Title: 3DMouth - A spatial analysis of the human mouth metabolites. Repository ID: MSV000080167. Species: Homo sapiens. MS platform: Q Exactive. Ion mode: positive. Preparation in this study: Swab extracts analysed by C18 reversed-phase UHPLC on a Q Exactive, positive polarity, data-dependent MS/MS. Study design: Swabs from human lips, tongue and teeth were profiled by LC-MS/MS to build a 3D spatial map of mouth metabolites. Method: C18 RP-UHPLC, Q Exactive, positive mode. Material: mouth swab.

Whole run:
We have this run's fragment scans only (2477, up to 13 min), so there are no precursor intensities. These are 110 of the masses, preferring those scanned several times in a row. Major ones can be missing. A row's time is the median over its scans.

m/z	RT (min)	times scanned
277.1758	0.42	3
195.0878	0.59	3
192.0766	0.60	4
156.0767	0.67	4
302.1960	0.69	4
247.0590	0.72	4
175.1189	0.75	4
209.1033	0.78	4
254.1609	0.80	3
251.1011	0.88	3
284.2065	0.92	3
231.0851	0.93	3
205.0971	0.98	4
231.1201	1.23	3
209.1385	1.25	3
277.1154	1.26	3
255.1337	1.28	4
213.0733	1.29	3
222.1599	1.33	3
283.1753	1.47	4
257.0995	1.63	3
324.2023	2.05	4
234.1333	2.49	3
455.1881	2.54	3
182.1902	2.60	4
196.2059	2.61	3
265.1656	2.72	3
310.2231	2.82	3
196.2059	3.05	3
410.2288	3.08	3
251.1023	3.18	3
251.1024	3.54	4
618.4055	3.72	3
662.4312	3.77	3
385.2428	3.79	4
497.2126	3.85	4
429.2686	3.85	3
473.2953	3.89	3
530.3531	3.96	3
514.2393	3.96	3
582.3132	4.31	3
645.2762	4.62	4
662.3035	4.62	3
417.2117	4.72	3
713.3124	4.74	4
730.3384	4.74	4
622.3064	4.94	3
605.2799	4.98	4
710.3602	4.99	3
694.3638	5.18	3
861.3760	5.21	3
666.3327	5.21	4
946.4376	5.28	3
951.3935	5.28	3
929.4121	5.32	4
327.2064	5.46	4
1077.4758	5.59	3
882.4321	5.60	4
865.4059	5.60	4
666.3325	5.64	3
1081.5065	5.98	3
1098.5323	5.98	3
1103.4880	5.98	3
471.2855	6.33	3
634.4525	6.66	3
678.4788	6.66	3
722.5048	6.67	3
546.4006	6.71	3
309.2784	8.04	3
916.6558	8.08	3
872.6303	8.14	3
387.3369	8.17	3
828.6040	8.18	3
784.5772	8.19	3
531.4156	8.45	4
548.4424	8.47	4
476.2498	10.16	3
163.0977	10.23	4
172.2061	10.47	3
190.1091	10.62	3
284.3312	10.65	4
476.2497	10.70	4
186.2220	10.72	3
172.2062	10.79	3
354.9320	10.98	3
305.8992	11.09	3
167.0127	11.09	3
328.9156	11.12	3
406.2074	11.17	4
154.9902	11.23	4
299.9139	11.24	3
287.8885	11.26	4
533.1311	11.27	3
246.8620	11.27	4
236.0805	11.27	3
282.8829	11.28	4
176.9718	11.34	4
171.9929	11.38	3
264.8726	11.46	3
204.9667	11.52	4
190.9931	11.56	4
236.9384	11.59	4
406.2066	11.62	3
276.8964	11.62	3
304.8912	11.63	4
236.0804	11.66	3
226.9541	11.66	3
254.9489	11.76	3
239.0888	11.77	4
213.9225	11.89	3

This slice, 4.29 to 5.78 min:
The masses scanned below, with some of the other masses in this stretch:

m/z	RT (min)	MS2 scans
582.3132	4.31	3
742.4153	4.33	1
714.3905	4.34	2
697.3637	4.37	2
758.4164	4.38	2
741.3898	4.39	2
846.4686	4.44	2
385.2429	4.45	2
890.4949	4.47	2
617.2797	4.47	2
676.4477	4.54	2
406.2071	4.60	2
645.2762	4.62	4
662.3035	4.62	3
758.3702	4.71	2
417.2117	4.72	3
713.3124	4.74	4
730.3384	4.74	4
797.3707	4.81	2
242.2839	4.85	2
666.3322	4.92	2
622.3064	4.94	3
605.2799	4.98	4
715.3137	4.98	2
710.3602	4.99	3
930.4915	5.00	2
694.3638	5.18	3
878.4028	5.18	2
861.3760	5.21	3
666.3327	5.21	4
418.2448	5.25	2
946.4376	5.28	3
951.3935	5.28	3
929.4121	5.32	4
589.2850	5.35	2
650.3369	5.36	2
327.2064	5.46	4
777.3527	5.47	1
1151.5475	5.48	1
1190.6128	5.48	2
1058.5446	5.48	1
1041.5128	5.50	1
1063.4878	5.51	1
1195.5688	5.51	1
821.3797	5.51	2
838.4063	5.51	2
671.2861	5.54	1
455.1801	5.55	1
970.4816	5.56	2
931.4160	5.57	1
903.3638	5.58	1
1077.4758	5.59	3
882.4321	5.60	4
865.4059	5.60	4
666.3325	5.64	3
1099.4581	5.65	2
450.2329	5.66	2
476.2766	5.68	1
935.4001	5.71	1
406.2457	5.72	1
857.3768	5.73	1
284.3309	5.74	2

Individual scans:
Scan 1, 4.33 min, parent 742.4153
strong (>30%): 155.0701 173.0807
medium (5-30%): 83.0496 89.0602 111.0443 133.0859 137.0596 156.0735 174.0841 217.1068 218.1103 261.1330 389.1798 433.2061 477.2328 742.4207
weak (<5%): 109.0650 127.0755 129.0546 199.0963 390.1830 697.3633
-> Ion formula probably C40H57N5NaO7+. The call may need more than this one scan. Estimated probability 0.55.
Candidates for C40H57N5O7 [M+Na]+, with the chance of each: Carfilzomib, CC(C)CC(NC(=O)C(CCc1ccccc1)NC(=O)CN1CCOCC1)C(=O)NC(Cc1ccccc1)C(=O)NC(CC(C)C)C(=O)C1(C)CO1 26%; none of these 74%

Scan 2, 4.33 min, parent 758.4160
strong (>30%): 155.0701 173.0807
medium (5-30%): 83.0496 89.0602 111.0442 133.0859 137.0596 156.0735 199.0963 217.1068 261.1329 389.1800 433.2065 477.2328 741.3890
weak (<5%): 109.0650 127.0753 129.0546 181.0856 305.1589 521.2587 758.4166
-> Peaks explained: 217.1068 C10H17O5+, 89.0602 C4H9O2+. Ion formula probably C34H64NO17+. Estimated probability 0.60.

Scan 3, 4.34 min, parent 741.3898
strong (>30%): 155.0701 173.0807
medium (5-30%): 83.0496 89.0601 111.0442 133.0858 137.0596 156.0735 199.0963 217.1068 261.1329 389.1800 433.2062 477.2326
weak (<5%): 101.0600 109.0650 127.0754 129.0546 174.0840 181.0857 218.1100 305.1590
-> Small ions: 89.0601 C4H9O2+. Ranked ion formulas (unconfirmed): C34H61O17+ 0.25. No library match.

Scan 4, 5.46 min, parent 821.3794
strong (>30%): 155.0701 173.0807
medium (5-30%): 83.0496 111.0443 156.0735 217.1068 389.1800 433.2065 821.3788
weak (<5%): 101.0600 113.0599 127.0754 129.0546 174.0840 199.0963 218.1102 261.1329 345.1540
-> Ion formula probably C38H61O19+. Estimated probability 0.58.
Candidates for C38H60O19 [M+H]+, with the chance of each: O=C1CCCCC(=O)OCCOCCOC(=O)CCCCC(=O)OCCOC(=O)CCCCC(=O)OCCOCCOC(=O)CCCCC(=O)OCCOCCO1 (in silico) 18%; none of these 82%

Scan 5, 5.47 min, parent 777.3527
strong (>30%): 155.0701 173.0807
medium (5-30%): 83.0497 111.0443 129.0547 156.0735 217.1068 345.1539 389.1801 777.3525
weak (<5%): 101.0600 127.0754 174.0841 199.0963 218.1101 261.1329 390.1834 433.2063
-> Ion C36H57O18+, likely [2M+H]+ of C18H28O9; structure open. This ion alone may not settle the call. Estimated probability 0.72.

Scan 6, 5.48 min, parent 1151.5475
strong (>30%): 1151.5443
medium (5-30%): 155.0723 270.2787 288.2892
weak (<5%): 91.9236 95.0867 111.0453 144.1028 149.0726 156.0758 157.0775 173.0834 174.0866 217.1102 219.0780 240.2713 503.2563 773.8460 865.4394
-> Ion formula probably C52H88NaO26+. This ion alone may not settle the call.

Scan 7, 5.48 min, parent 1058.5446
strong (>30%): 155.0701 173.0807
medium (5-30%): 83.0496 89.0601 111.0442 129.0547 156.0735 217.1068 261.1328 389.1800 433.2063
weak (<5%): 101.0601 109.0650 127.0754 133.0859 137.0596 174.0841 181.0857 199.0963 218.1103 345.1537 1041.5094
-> Ion formula probably C48H84NO24+. Estimated probability 0.53.

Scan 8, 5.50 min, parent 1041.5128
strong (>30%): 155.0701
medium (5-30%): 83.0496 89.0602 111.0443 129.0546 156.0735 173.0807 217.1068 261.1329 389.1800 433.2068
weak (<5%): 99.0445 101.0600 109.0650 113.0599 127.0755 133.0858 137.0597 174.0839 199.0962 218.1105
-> Ion formula probably C48H81O24+. This ion alone may not settle the call. Estimated probability 0.75.

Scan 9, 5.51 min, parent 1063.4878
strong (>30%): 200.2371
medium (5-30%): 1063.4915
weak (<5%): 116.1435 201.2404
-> Ion formula probably C48H80NaO24+. This ion alone may not settle the call. Much of the strong signal is not assigned to this ion.

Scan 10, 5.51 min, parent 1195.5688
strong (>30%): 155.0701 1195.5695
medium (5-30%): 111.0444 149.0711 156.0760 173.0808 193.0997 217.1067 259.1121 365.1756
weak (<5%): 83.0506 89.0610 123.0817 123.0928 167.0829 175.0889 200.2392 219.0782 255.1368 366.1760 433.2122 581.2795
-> Small ions: 123.0928 C7H11N2+, 89.0610 C4H9O2+. No confident formula. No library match.

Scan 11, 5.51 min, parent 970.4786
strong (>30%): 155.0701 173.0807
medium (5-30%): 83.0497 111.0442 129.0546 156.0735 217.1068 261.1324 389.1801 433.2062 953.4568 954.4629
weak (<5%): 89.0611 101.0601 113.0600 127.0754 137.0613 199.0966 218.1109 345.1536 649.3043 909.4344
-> Assigned ions: 953.4568 C44H73O22+, 433.2062 C20H33O10+, 389.1801 C18H29O9+, 261.1324 C12H21O6+, 217.1068 C10H17O5+, 111.0442 C6H7O2+. Ion formula probably C44H76NO22+. Estimated probability 0.70.

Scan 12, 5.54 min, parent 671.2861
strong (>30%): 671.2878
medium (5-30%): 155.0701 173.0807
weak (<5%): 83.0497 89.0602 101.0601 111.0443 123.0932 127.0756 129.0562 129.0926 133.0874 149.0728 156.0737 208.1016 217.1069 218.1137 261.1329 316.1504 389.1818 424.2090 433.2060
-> Ion C30H48NaO15+, likely [M+Na]+ of C30H48O15; structure open. This ion alone may not settle the call. Estimated probability 0.89.

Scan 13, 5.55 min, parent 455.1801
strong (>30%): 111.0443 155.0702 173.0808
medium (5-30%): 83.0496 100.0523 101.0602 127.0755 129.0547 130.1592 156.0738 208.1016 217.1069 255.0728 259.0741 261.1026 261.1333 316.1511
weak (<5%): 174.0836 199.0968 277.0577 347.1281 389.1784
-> Small ions: 130.1592 C8H20N+. Ranked ion formulas (unconfirmed): C24H27N2O7+ 0.19. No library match.

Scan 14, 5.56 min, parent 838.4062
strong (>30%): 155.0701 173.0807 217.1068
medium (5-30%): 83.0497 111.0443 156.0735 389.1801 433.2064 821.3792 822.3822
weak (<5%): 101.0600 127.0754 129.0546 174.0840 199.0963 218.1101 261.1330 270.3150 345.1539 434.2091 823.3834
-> Precursor loses NH3 to 821.3792. Assigned ions: 821.3792 C38H61O19+, 217.1068 C10H17O5+, 111.0443 C6H7O2+. Ion C38H64NO19+, likely [M+NH4]+ of C38H60O19; structure open. Estimated probability 0.89.

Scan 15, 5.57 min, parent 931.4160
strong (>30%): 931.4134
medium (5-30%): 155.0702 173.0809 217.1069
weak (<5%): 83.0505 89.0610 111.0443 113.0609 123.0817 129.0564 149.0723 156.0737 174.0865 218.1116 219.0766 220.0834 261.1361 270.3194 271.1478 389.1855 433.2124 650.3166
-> Small ions: 89.0610 C4H9O2+, 83.0505 C5H7O+. No confident formula. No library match.

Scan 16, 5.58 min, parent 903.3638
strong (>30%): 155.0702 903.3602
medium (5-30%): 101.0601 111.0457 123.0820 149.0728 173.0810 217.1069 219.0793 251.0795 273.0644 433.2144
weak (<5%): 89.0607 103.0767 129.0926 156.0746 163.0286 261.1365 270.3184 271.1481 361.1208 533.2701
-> Ion C40H64KO20+, likely [M+K]+ of C40H64O20; structure open. This ion alone may not settle the call. Estimated probability 0.85.

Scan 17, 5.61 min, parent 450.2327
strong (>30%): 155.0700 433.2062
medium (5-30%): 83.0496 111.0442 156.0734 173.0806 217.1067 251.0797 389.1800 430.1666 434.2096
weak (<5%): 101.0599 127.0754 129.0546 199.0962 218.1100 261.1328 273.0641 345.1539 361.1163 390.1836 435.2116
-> Precursor loses NH3 to 433.2062. Fragments: 433.2062 C20H33O10+, 217.1067 C10H17O5+. [M+NH4]+ of C20H32O10, probably 1,4,7,14,17,20-hexaoxacyclohexacosane-8,13,21,26-tetrone, O=C1CCCCC(=O)OCCOCCOC(=O)CCCCC(=O)OCCOCCO1. Estimated probability 0.74.
Candidates for C20H32O10 [M+NH4]+, with the chance of each: 1,4,7,14,17,20-hexaoxacyclohexacosane-8,13,21,26-tetrone, O=C1CCCCC(=O)OCCOCCOC(=O)CCCCC(=O)OCCOCCO1 74%; none of these 26%

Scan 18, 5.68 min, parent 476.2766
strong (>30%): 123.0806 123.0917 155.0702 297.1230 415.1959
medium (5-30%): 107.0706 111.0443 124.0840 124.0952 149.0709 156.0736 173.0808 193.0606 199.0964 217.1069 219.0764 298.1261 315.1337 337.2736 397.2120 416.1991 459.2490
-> Ion formula probably C25H38N3O6+. This ion alone may not settle the call. Estimated probability 0.83.

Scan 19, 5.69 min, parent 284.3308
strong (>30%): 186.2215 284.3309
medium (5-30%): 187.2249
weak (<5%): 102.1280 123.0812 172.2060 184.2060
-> Ion formula probably C19H42N+. Estimated probability 0.77.

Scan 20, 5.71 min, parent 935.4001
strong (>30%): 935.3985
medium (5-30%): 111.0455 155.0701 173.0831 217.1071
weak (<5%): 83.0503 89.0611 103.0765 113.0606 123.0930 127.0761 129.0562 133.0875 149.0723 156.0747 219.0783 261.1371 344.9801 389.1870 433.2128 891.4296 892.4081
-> Small ions: 123.0930 C7H11N2+, 111.0455 C6H7O2+, 103.0765 C5H11O2+, 89.0611 C4H9O2+. No confident formula. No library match.

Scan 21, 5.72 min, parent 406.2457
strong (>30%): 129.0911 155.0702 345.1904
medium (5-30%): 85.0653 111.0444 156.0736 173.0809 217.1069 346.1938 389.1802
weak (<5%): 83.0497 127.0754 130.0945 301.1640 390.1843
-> Ranked ion formulas (unconfirmed): C19H36NO8+ 0.11. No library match.

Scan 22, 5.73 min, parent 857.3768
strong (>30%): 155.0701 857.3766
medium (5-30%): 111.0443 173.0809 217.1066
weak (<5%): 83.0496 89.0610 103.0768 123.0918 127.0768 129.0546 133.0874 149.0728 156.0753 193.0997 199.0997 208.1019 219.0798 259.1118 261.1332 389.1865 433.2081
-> Small ions: 123.0918 C7H11N2+, 103.0768 C5H11O2+, 89.0610 C4H9O2+. No confident formula. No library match.

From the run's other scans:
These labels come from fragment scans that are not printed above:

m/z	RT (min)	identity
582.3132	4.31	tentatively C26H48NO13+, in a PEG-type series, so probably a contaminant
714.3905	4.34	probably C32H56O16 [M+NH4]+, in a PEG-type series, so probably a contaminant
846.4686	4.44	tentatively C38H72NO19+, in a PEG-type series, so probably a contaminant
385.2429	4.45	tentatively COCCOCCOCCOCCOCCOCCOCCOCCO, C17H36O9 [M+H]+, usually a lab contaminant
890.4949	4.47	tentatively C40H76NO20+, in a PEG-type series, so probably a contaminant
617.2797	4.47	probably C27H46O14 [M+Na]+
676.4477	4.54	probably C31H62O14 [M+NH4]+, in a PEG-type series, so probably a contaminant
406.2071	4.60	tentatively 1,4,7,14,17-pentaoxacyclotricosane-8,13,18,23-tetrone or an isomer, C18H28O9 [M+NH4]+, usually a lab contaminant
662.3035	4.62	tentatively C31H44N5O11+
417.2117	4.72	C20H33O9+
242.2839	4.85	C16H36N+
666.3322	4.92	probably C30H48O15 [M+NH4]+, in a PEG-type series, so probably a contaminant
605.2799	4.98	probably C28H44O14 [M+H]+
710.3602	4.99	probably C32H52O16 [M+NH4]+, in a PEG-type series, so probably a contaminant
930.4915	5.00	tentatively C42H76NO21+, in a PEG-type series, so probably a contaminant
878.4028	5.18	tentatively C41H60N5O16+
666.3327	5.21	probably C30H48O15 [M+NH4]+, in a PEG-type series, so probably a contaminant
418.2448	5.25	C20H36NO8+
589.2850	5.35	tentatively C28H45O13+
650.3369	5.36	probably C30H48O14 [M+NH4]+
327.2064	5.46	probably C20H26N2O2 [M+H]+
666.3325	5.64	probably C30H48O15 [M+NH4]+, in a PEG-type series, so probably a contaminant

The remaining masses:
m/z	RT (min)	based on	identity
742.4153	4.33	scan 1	tentatively C40H57N5NaO7+
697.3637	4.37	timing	probably [M+H]+ of the molecule that gives 714.3905 (C32H56O16), in a PEG-type series, so probably a contaminant
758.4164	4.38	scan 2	tentatively C34H64NO17+, in a PEG-type series, so probably a contaminant
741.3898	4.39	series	probably a PEG-type polymer or detergent, in a series 44.026 Da apart in neutral mass
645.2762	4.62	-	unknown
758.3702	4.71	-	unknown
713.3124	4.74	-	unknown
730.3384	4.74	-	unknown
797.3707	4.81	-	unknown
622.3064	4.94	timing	probably [M+NH4]+ of the molecule that gives 605.2799 (C28H44O14)
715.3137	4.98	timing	probably [M+Na]+ of the molecule that gives 710.3602 (C32H52O16), in a PEG-type series, so probably a contaminant
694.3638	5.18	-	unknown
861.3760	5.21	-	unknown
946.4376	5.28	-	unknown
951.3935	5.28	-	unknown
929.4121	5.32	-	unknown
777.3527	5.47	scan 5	probably C18H28O9 [2M+H]+
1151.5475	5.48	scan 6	tentatively C52H88NaO26+
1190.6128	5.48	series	probably a PEG-type polymer or detergent, in a series 44.026 Da apart in neutral mass
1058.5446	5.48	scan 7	tentatively C48H84NO24+, in a PEG-type series, so probably a contaminant
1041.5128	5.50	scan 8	tentatively C48H81O24+
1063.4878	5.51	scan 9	tentatively C48H80NaO24+ (the spectrum may be mixed)
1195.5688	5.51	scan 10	unknown
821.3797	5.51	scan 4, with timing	probably [M+H]+ of the molecule that gives 838.4063 (C38H60O19), in a PEG-type series, so probably a contaminant
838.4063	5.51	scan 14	probably C38H60O19 [M+NH4]+, in a PEG-type series, so probably a contaminant
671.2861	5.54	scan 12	probably C30H48O15 [M+Na]+
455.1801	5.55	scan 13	unknown
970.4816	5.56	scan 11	tentatively C44H76NO22+, in a PEG-type series, so probably a contaminant
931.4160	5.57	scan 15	unknown
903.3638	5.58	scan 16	probably C40H64O20 [M+K]+
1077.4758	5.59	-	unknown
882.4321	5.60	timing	probably [M+NH4]+ of the molecule that gives 903.3638 (C40H64O20)
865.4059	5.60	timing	probably [M+H]+ of the molecule that gives 903.3638 (C40H64O20)
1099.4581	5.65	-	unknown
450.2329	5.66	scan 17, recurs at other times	likely 1,4,7,14,17,20-hexaoxacyclohexacosane-8,13,21,26-tetrone, C20H32O10 [M+NH4]+, usually a lab contaminant (perhaps background, or a peak's tail)
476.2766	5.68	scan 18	tentatively C25H38N3O6+
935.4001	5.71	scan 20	unknown
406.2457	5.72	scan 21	unknown
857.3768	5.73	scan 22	unknown
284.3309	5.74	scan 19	tentatively C19H42N+

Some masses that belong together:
- At 4.34 min, 2 masses probably come from one molecule, C32H56O16, in a PEG-type series, so probably a contaminant: 714.3905 [M+NH4]+ and 697.3637 [M+H]+.
- At 4.98 min, 2 masses probably come from one molecule, C28H44O14: 605.2799 [M+H]+ and 622.3064 [M+NH4]+.
- At 4.99 min, 2 masses probably come from one molecule, C32H52O16, in a PEG-type series, so probably a contaminant: 710.3602 [M+NH4]+ and 715.3137 [M+Na]+.
- At 5.51 min, 2 masses probably come from one molecule, C38H60O19, in a PEG-type series, so probably a contaminant: 838.4063 [M+NH4]+ and 821.3797 [M+H]+.
- At 5.58 min, 3 masses probably come from one molecule, C40H64O20: 903.3638 [M+K]+, 865.4059 [M+H]+ and 882.4321 [M+NH4]+.